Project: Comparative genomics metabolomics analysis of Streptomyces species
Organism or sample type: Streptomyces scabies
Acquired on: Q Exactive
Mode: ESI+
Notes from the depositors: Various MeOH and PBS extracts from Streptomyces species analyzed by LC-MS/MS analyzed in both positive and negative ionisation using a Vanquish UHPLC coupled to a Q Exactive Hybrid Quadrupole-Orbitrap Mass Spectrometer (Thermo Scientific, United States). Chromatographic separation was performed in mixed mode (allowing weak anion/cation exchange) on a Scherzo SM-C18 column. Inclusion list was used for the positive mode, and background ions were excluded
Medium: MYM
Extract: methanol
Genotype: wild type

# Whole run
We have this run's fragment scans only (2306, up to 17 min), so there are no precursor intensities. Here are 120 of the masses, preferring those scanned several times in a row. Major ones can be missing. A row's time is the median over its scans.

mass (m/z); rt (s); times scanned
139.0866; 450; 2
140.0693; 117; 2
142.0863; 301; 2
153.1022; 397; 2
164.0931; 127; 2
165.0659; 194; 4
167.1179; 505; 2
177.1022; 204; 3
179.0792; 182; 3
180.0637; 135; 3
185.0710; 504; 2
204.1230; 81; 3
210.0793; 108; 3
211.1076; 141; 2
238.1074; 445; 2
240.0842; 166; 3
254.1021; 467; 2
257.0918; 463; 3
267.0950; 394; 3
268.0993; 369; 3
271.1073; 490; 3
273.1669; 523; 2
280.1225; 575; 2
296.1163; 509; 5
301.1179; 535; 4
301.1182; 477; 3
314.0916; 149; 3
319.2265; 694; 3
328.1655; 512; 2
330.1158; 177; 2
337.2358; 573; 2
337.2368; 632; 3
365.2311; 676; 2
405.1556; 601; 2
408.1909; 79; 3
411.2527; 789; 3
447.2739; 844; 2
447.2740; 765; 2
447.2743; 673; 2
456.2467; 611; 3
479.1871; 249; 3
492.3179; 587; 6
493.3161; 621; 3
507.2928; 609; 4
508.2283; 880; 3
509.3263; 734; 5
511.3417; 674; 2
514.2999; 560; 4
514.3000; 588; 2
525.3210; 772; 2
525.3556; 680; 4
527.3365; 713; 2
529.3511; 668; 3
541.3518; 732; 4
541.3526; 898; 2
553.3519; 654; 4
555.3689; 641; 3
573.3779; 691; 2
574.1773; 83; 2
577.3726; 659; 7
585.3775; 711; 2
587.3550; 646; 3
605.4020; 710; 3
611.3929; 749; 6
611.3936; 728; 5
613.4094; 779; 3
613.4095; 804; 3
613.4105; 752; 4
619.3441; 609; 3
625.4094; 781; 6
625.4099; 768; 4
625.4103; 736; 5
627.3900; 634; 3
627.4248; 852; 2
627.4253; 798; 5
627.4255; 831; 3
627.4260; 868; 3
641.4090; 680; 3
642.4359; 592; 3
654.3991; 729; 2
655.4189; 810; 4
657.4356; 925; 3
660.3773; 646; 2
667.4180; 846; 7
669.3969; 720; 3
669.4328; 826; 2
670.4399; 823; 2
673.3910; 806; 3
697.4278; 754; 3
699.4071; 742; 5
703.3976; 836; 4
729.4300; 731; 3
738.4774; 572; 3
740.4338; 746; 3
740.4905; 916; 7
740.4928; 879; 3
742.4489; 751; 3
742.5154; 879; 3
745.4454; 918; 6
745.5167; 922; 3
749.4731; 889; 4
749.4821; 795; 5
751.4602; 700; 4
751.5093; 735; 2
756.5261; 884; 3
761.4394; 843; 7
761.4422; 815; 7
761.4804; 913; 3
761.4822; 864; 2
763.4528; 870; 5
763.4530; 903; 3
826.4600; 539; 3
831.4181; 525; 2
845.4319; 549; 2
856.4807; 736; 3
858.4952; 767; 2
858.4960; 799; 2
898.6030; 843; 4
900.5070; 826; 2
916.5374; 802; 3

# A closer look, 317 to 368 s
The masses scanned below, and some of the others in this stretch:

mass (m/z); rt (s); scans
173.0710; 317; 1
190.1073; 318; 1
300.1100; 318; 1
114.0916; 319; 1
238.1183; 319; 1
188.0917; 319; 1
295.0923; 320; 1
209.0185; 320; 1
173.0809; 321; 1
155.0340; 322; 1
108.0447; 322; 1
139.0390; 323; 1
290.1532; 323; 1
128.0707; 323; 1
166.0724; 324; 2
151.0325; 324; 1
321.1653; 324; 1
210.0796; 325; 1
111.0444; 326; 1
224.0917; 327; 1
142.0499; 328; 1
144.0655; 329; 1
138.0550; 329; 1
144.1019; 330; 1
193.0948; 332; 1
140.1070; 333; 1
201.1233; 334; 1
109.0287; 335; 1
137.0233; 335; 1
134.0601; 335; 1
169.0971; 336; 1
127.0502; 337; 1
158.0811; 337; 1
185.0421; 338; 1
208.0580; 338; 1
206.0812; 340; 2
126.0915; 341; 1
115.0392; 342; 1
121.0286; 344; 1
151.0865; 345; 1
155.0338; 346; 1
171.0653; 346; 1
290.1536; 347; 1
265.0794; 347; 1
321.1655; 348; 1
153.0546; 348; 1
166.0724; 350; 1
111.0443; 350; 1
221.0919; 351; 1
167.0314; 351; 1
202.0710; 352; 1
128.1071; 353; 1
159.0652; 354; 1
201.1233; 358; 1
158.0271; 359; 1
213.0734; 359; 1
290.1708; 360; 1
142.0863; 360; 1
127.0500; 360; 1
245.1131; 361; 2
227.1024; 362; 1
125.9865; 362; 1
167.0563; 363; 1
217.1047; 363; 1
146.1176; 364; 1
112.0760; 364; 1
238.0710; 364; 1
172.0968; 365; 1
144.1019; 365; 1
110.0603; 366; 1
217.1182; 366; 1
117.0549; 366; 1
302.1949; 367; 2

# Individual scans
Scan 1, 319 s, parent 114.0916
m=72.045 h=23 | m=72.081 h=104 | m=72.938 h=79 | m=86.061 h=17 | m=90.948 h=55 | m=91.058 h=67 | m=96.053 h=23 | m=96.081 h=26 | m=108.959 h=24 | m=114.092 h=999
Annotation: Likely formula C6H11NO ([M+H]+, ion C6H12NO+).

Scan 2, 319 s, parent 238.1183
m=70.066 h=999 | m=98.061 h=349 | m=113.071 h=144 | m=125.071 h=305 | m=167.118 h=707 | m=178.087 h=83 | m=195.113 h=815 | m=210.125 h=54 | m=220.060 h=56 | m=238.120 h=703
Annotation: Composition C11H16N3O3+; not identified further. Estimated probability 0.91.
Fragment ions: 70.066 C4H8N+ | 98.061 C5H8NO+ | 113.071 C5H9N2O+ | 125.071 C6H9N2O+ | 167.118 C9H15N2O+ (loss of C2HNO2) | 178.087 C10H12NO2+ (loss of CH4N2O) | 195.113 C10H15N2O2+ (loss of HNCO) | 210.125 C10H16N3O2+ (loss of CO) | 238.120 C11H16N3O3+ (precursor)

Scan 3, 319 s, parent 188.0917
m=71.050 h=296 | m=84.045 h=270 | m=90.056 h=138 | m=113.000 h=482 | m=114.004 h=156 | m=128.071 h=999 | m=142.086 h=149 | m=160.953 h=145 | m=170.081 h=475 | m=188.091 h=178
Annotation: Likely formula C8H13NO4 ([M+H]+, ion C8H14NO4+). Estimated probability 0.71.
Fragment ions: 71.050 C4H7O+ | 84.045 C4H6NO+ | 90.056 C3H8NO2+ (loss of C5H6O2) | 128.071 C6H10NO2+ (loss of C2H4O2) | 142.086 C7H12NO2+ (loss of CH2O2) | 170.081 C8H12NO3+ (loss of H2O) | 188.091 C8H14NO4+ (precursor)

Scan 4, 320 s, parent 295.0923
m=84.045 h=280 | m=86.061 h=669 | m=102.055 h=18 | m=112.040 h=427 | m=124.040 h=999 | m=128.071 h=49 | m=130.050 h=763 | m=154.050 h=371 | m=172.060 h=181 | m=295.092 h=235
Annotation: Ion formula probably C13H15N2O6+. Estimated probability 0.87.
Fragment ions: 84.045 C4H6NO+ | 86.061 C4H8NO+ | 112.040 C5H6NO2+ | 124.040 C6H6NO2+ | 128.071 C6H10NO2+ | 130.050 C5H8NO3+ | 154.050 C7H8NO3+ | 172.060 C7H10NO4+ | 295.092 C13H15N2O6+ (precursor)

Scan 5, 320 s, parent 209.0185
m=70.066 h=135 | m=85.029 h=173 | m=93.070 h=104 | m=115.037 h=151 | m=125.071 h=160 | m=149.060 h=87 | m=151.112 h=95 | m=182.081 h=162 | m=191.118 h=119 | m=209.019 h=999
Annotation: Formula: undetermined. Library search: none.

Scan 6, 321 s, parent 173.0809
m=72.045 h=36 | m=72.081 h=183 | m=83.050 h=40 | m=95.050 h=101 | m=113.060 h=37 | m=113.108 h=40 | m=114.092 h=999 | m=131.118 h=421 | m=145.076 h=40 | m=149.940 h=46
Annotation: Ion formula probably C8H13O4+. The call may need more than this one scan. Much of the strong signal is not assigned to this ion.

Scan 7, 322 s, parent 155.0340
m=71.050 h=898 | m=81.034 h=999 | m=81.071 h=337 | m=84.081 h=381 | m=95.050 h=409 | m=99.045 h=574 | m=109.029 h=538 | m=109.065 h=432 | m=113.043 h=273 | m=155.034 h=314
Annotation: Neutral losses: CH2O2 to 109.029, C2H2O3 to 81.034. By mass alone: 109.029 C6H5O2+, 99.045 C5H7O2+, 95.050 C6H7O+. Formula: undetermined. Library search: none.

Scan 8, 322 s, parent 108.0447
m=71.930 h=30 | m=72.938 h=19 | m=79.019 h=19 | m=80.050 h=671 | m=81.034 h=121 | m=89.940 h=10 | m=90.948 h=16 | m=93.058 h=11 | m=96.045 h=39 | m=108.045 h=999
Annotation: Composition C6H6NO+; not identified further. Estimated probability 1.00.
Fragment ions: 80.050 C5H6N+ (loss of CO) | 81.034 C5H5O+ (loss of HCN) | 108.045 C6H6NO+ (precursor)

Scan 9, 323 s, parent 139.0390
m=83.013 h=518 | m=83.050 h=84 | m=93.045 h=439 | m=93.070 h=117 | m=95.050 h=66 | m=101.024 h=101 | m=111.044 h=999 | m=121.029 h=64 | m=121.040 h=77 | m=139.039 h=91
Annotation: Composition C7H7O3+; not identified further. Estimated probability 0.99.
Fragment ions: 83.013 C4H3O2+ (loss of C3H4O) | 83.050 C5H7O+ (loss of C2O2) | 95.050 C6H7O+ (loss of CO2) | 101.024 C4H5O3+ (loss of C3H2) | 111.044 C6H7O2+ (loss of CO) | 121.029 C7H5O2+ (loss of H2O) | 139.039 C7H7O3+ (precursor)

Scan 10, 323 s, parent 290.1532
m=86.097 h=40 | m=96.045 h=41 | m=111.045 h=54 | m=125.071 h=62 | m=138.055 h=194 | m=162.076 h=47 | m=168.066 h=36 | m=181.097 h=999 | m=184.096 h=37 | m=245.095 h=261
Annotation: Ion formula probably C12H24N3O3S+. Estimated probability 0.62.
Fragment ions: 86.097 C5H12N+ | 96.045 C5H6NO+ | 111.045 C6H7O2+ | 125.071 C6H9N2O+ | 138.055 C7H8NO2+ | 181.097 C9H13N2O2+ | 245.095 C10H17N2O3S+ (loss of C2H7N)

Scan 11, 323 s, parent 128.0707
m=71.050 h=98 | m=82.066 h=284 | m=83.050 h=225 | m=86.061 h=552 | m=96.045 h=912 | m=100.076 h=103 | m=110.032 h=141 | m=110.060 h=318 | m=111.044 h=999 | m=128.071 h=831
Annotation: Composition C6H10NO2+; not identified further. A better scan would help confirm this. Estimated probability 0.97.
Fragment ions: 71.050 C4H7O+ (loss of C2H3NO) | 82.066 C5H8N+ (loss of CH2O2) | 83.050 C5H7O+ (loss of CH3NO) | 86.061 C4H8NO+ (loss of C2H2O) | 96.045 C5H6NO+ (loss of CH4O) | 100.076 C5H10NO+ (loss of CO) | 110.060 C6H8NO+ (loss of H2O) | 111.044 C6H7O2+ (loss of NH3) | 128.071 C6H10NO2+ (precursor)

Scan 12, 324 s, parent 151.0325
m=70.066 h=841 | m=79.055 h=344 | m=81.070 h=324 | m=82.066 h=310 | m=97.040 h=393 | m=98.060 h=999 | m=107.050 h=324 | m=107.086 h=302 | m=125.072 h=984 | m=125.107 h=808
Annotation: Ion formula probably C7H7N2S+. A better scan would help confirm this. Much of the strong signal is not assigned to this ion.

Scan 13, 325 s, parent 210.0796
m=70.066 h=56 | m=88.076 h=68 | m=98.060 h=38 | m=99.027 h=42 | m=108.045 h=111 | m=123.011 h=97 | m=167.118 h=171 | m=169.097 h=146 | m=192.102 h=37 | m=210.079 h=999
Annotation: Composition C7H16NO4S+; not identified further. A better scan would help confirm this.

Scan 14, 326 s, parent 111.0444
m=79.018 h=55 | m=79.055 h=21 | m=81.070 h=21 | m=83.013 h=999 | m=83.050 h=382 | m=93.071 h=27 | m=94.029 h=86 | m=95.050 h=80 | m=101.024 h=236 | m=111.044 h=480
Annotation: Ion formula probably C6H7O2+. Estimated probability 0.68.
Fragment ions: 79.018 C5H3O+ (loss of CH4O) | 83.013 C4H3O2+ (loss of C2H4) | 83.050 C5H7O+ (loss of CO) | 111.044 C6H7O2+ (precursor)

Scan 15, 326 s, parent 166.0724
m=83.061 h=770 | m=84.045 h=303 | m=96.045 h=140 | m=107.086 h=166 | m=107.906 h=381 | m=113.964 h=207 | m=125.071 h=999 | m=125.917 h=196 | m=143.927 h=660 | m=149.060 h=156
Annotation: Ion formula probably C6H8N5O+. A better scan would help confirm this. Much of the strong signal is not assigned to this ion.

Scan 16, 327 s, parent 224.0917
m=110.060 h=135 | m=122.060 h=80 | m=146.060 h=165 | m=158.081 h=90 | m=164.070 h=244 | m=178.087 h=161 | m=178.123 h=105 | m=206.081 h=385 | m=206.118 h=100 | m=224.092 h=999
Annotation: Likely formula C11H13NO4 ([M+H]+, ion C11H14NO4+). Estimated probability 0.74.
Fragment ions: 110.060 C6H8NO+ | 122.060 C7H8NO+ | 146.060 C9H8NO+ (loss of C2H6O3) | 158.081 C7H12NO3+ (loss of C4H2O) | 164.070 C9H10NO2+ (loss of C2H4O2) | 178.087 C10H12NO2+ (loss of CH2O2) | 206.081 C11H12NO3+ (loss of H2O) | 224.092 C11H14NO4+ (precursor)

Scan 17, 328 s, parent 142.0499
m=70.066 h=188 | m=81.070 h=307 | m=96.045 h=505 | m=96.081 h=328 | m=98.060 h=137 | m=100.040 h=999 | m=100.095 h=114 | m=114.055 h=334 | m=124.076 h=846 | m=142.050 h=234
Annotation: Composition C6H8NO3+; not identified further. Estimated probability 0.99.
Fragment ions: 70.066 C4H8N+ (loss of C2O3) | 96.045 C5H6NO+ (loss of CH2O2) | 98.060 C5H8NO+ (loss of CO2) | 100.040 C4H6NO2+ (loss of C2H2O) | 114.055 C5H8NO2+ (loss of CO) | 142.050 C6H8NO3+ (precursor)

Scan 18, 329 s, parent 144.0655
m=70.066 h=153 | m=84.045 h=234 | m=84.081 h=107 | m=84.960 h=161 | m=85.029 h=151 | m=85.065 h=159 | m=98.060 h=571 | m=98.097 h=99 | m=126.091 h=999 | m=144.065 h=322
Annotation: Composition C6H10NO3+; not identified further. Estimated probability 0.94.
Fragment ions: 70.066 C4H8N+ (loss of C2H2O3) | 84.045 C4H6NO+ (loss of C2H4O2) | 85.029 C4H5O2+ (loss of C2H5NO) | 85.065 C5H9O+ (loss of CHNO2) | 98.060 C5H8NO+ (loss of CH2O2) | 144.065 C6H10NO3+ (precursor)

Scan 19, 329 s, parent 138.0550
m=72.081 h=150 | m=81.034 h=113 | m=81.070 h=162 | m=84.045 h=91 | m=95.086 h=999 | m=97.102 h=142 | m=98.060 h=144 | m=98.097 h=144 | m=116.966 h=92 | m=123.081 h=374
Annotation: Ion formula probably C7H8NO2+. Much of the strong signal is not assigned to this ion.

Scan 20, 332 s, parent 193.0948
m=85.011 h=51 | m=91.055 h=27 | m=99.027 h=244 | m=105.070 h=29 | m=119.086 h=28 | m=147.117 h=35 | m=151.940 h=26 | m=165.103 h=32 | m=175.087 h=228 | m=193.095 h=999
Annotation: Formula: undetermined. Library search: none.

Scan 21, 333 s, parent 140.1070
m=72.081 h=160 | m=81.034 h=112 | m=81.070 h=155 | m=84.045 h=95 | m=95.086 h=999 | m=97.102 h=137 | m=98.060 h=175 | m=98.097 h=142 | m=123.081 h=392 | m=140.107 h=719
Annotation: Composition C8H14NO+; not identified further. Estimated probability 1.00.
Fragment ions: 72.081 C4H10N+ (loss of C4H4O) | 81.034 C5H5O+ (loss of C3H9N) | 81.070 C6H9+ (loss of C2H5NO) | 84.045 C4H6NO+ (loss of C4H8) | 95.086 C7H11+ (loss of CH3NO) | 97.102 C7H13+ (loss of HNCO) | 98.060 C5H8NO+ (loss of C3H6) | 98.097 C6H12N+ (loss of C2H2O) | 123.081 C8H11O+ (loss of NH3) | 140.107 C8H14NO+ (precursor)

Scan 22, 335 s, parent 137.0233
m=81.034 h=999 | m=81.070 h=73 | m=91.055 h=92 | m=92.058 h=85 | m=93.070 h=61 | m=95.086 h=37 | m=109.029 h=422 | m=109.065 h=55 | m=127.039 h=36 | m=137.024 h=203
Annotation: Composition C7H5O3+; not identified further. Estimated probability 1.00.
Fragment ions: 81.034 C5H5O+ (loss of C2O2) | 109.029 C6H5O2+ (loss of CO) | 137.024 C7H5O3+ (precursor)

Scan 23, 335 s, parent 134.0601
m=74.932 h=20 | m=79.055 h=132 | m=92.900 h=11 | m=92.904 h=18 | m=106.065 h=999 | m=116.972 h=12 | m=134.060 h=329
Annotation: [M+H]+ of C8H7NO; best candidate, uncertain: 2-Oxindole, O=C1Cc2ccccc2N1. Estimated probability 0.52.
Fragment ions: 79.055 C6H7+ (loss of C2HNO) | 106.065 C7H8N+ (loss of CO) | 134.060 C8H8NO+ (precursor)
Structure candidates for C8H7NO [M+H]+, most likely first: 2-Oxindole, O=C1Cc2ccccc2N1 (0.52) | none of these (0.48)

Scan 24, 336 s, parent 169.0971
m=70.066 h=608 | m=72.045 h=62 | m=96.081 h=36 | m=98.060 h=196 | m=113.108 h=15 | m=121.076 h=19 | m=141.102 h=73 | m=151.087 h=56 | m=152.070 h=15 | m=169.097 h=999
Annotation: Likely Cyclo(-Ala-Pro), CC1N=C(O)C2CCCN2C1=O (C8H12N2O2, [M+H]+). Estimated probability 0.71.
Fragment ions: 70.066 C4H8N+ pyrrolinium (proline/pyrrolidine immonium) | 72.045 C3H6NO+ (loss of C5H7NO) | 96.081 C6H10N+ (loss of C2H3NO2) | 98.060 C5H8NO+ (loss of C3H5NO) | 141.102 C7H13N2O+ (loss of CO) | 151.087 C8H11N2O+ (loss of H2O) | 169.097 C8H13N2O2+ (precursor)
Structure candidates for C8H12N2O2 [M+H]+, most likely first: Cyclo(-Ala-Pro), CC1N=C(O)C2CCCN2C1=O (0.71) | none of these (0.29)

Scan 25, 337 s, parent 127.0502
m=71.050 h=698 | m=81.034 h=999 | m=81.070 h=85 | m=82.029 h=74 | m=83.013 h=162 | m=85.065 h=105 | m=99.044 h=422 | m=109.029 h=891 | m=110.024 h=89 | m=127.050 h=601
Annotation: Composition C5H7N2O2+; not identified further.

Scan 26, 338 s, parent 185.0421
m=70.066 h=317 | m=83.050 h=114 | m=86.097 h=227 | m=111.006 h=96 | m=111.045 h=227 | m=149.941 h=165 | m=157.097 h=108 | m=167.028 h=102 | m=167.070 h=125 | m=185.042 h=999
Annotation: Formula: undetermined. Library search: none.

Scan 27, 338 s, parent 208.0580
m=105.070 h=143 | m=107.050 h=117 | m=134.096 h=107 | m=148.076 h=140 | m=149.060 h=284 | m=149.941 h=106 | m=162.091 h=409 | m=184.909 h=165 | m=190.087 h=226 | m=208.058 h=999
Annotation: Composition C8H11NNaO4+; not identified further. Another ion of the same compound would help confirm this.

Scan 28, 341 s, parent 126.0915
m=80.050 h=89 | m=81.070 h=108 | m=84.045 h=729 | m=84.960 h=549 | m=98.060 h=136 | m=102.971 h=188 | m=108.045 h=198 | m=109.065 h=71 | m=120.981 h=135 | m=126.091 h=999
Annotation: Likely formula C7H11NO ([M+H]+, ion C7H12NO+).

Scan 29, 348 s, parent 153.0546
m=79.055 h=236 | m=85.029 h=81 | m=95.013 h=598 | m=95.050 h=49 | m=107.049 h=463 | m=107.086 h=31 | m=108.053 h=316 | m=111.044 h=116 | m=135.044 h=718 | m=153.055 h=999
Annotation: Composition C8H9O3+; not identified further. Estimated probability 1.00.
Fragment ions: 79.055 C6H7+ (loss of C2H2O3) | 85.029 C4H5O2+ (loss of C4H4O) | 95.013 C5H3O2+ (loss of C3H6O) | 95.050 C6H7O+ (loss of C2H2O2) | 107.049 C7H7O+ (loss of CH2O2) | 111.044 C6H7O2+ (loss of C2H2O) | 135.044 C8H7O2+ (loss of H2O) | 153.055 C8H9O3+ (precursor)

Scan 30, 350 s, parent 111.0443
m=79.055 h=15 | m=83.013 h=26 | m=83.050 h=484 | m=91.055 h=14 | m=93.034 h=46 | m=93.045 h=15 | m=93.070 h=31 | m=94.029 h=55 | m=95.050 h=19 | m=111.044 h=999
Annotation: Likely formula C6H6O2 ([M+H]+, ion C6H7O2+). Estimated probability 0.80.
Fragment ions: 83.013 C4H3O2+ (loss of C2H4) | 83.050 C5H7O+ (loss of CO) | 93.034 C6H5O+ (loss of H2O) | 111.044 C6H7O2+ (precursor)
Structure candidates for C6H6O2 [M+H]+, most likely first: Hydroquinone, Oc1ccc(O)cc1 (0.09) | Resorcinol, Oc1cccc(O)c1 (0.06) | Catechol, Oc1ccccc1O (0.06) | 5-Methylfurfural, Cc1ccc(C=O)o1 (0.04) | none of these (0.75)

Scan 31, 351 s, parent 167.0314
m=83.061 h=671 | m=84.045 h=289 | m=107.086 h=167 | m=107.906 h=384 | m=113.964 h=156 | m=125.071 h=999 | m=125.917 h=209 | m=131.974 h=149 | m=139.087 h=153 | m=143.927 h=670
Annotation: Composition C6H8NaO4+; not identified further. Another ion of the same compound would help confirm this. Much of the strong signal is not assigned to this ion.

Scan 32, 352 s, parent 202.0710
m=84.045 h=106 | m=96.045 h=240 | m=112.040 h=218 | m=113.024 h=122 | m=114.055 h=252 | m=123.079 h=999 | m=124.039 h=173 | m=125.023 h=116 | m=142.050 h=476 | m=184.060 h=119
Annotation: Composition C8H12NO5+; not identified further. Estimated probability 0.99.
Fragment ions: 84.045 C4H6NO+ | 96.045 C5H6NO+ | 112.040 C5H6NO2+ (loss of C3H6O3) | 113.024 C5H5O3+ (loss of C3H7NO2) | 114.055 C5H8NO2+ (loss of C3H4O3) | 124.039 C6H6NO2+ (loss of C2H6O3) | 125.023 C6H5O3+ (loss of C2H7NO2) | 142.050 C6H8NO3+ (loss of C2H4O2) | 184.060 C8H10NO4+ (loss of H2O)
Structure candidates for C8H13NO6 [M+H-H2O]+, most likely first: CC(=O)NC1C(=O)OC(CO)C(O)C1O (0.08) | CC(=O)NC(C=O)C(O)C(=O)C(O)CO (in silico) (0.03) | none of these (0.89)

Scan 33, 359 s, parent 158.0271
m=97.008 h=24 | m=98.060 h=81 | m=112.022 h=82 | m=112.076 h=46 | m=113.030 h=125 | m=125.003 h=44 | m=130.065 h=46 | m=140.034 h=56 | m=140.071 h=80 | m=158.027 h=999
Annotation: Likely formula C6H7NO2S ([M+H]+, ion C6H8NO2S+). Estimated probability 0.94.
Fragment ions: 98.060 C5H8NO+ (loss of COS) | 112.022 C5H6NS+ (loss of CH2O2) | 158.027 C6H8NO2S+ (precursor)
Structure candidates for C6H7NO2S [M+H]+, most likely first: Cc1ncsc1CC(=O)O (0.27) | none of these (0.73)

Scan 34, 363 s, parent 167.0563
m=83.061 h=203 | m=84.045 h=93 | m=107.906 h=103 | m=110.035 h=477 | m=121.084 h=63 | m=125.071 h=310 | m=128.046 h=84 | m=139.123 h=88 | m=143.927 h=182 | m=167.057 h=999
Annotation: Likely formula C6H6N4O2 ([M+H]+, ion C6H7N4O2+). Estimated probability 0.96.
Fragment ions: 83.061 C4H7N2+ (loss of C2N2O2) | 84.045 C4H6NO+ (loss of C2HN3O) | 110.035 C4H4N3O+ (loss of C2H3NO) | 128.046 C4H6N3O2+ (loss of C2HN) | 167.057 C6H7N4O2+ (precursor)
Structure candidates for C6H6N4O2 [M+H]+, most likely first: 1-Methylxanthine, Cn1c(=O)[nH]c2nc[nH]c2c1=O (0.48) | 3-imino-5-methylpyrrolo[3,4-c]pyrazole-4,6-diol, Cn1c(O)c2c(c1O)C(=N)N=N2 (0.07) | none of these (0.45)

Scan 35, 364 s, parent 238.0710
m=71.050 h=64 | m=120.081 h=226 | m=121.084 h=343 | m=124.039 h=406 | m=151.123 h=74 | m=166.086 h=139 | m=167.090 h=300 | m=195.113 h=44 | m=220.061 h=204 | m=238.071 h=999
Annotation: Ion formula probably C11H12NO5+. Estimated probability 0.76.
Fragment ions: 71.050 C4H7O+ | 120.081 C8H10N+ | 124.039 C6H6NO2+ | 166.086 C9H12NO2+ (loss of C2O3) | 220.061 C11H10NO4+ (loss of H2O) | 238.071 C11H12NO5+ (precursor)

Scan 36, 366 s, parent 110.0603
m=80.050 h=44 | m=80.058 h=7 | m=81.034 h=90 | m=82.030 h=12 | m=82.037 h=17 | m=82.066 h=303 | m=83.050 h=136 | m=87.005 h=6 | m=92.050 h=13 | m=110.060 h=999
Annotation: Composition C6H8NO+; not identified further. Estimated probability 1.00.
Fragment ions: 80.050 C5H6N+ (loss of CH2O) | 81.034 C5H5O+ (loss of CH3N) | 82.066 C5H8N+ (loss of CO) | 83.050 C5H7O+ (loss of HCN) | 92.050 C6H6N+ (loss of H2O) | 110.060 C6H8NO+ (precursor)

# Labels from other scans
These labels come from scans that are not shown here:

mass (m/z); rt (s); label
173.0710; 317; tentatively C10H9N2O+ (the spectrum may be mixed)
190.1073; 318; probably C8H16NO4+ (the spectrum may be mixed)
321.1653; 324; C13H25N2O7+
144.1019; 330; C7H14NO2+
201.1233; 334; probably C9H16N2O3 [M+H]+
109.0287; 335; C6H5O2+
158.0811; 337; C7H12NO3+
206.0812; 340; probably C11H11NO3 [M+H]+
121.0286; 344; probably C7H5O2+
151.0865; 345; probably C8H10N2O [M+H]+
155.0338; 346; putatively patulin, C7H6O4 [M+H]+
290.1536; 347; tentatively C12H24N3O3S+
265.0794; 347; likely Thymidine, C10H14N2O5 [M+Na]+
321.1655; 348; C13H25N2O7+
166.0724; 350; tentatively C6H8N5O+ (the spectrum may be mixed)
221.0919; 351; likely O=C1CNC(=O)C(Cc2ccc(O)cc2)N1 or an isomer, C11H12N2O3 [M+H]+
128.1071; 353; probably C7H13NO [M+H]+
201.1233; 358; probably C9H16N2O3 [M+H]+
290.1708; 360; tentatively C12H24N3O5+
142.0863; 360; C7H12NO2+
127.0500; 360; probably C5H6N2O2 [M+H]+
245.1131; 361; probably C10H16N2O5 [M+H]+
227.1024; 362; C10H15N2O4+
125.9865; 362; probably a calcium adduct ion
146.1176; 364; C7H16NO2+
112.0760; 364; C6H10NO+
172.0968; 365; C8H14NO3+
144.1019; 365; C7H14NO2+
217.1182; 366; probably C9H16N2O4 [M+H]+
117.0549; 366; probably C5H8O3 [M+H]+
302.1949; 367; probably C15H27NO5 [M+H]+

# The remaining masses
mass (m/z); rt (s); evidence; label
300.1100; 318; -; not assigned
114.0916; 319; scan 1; probably C6H11NO [M+H]+
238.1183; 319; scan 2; C11H16N3O3+
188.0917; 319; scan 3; probably C8H13NO4 [M+H]+
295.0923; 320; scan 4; tentatively C13H15N2O6+
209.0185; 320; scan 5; not assigned
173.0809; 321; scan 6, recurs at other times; tentatively C8H13O4+ (the spectrum may be mixed) (perhaps background, or a peak's tail)
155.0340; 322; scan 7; not assigned
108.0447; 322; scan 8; C6H6NO+
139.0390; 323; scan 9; C7H7O3+
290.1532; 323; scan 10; tentatively C12H24N3O3S+
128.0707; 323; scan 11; probably C6H10NO2+
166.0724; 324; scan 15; tentatively C6H8N5O+ (the spectrum may be mixed)
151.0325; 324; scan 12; tentatively C7H7N2S+ (the spectrum may be mixed)
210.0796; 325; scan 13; probably C7H16NO4S+
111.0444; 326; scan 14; tentatively C6H7O2+
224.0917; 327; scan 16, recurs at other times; probably C11H13NO4 [M+H]+ (perhaps background, or a peak's tail)
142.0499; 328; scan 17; C6H8NO3+
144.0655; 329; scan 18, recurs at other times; C6H10NO3+ (perhaps background, or a peak's tail)
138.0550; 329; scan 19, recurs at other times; tentatively C7H8NO2+ (the spectrum may be mixed) (perhaps background, or a peak's tail)
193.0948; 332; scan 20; not assigned
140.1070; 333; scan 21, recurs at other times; C8H14NO+ (perhaps background, or a peak's tail)
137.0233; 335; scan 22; C7H5O3+
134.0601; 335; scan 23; tentatively 2-Oxindole, C8H7NO [M+H]+
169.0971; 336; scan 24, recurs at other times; likely Cyclo(-Ala-Pro), C8H12N2O2 [M+H]+ (perhaps background, or a peak's tail)
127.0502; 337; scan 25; probably C5H7N2O2+
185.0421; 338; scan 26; not assigned
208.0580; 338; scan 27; probably C8H11NNaO4+
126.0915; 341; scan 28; probably C7H11NO [M+H]+
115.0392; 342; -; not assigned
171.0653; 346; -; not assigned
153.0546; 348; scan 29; C8H9O3+
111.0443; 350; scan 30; probably C6H6O2 [M+H]+
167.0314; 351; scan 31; probably C6H8NaO4+ (the spectrum may be mixed)
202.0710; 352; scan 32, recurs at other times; C8H12NO5+ (perhaps background, or a peak's tail)
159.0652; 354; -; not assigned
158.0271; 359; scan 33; probably C6H7NO2S [M+H]+
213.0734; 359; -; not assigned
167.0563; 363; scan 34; probably C6H6N4O2 [M+H]+
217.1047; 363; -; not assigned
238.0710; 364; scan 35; tentatively C11H12NO5+
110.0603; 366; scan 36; C6H8NO+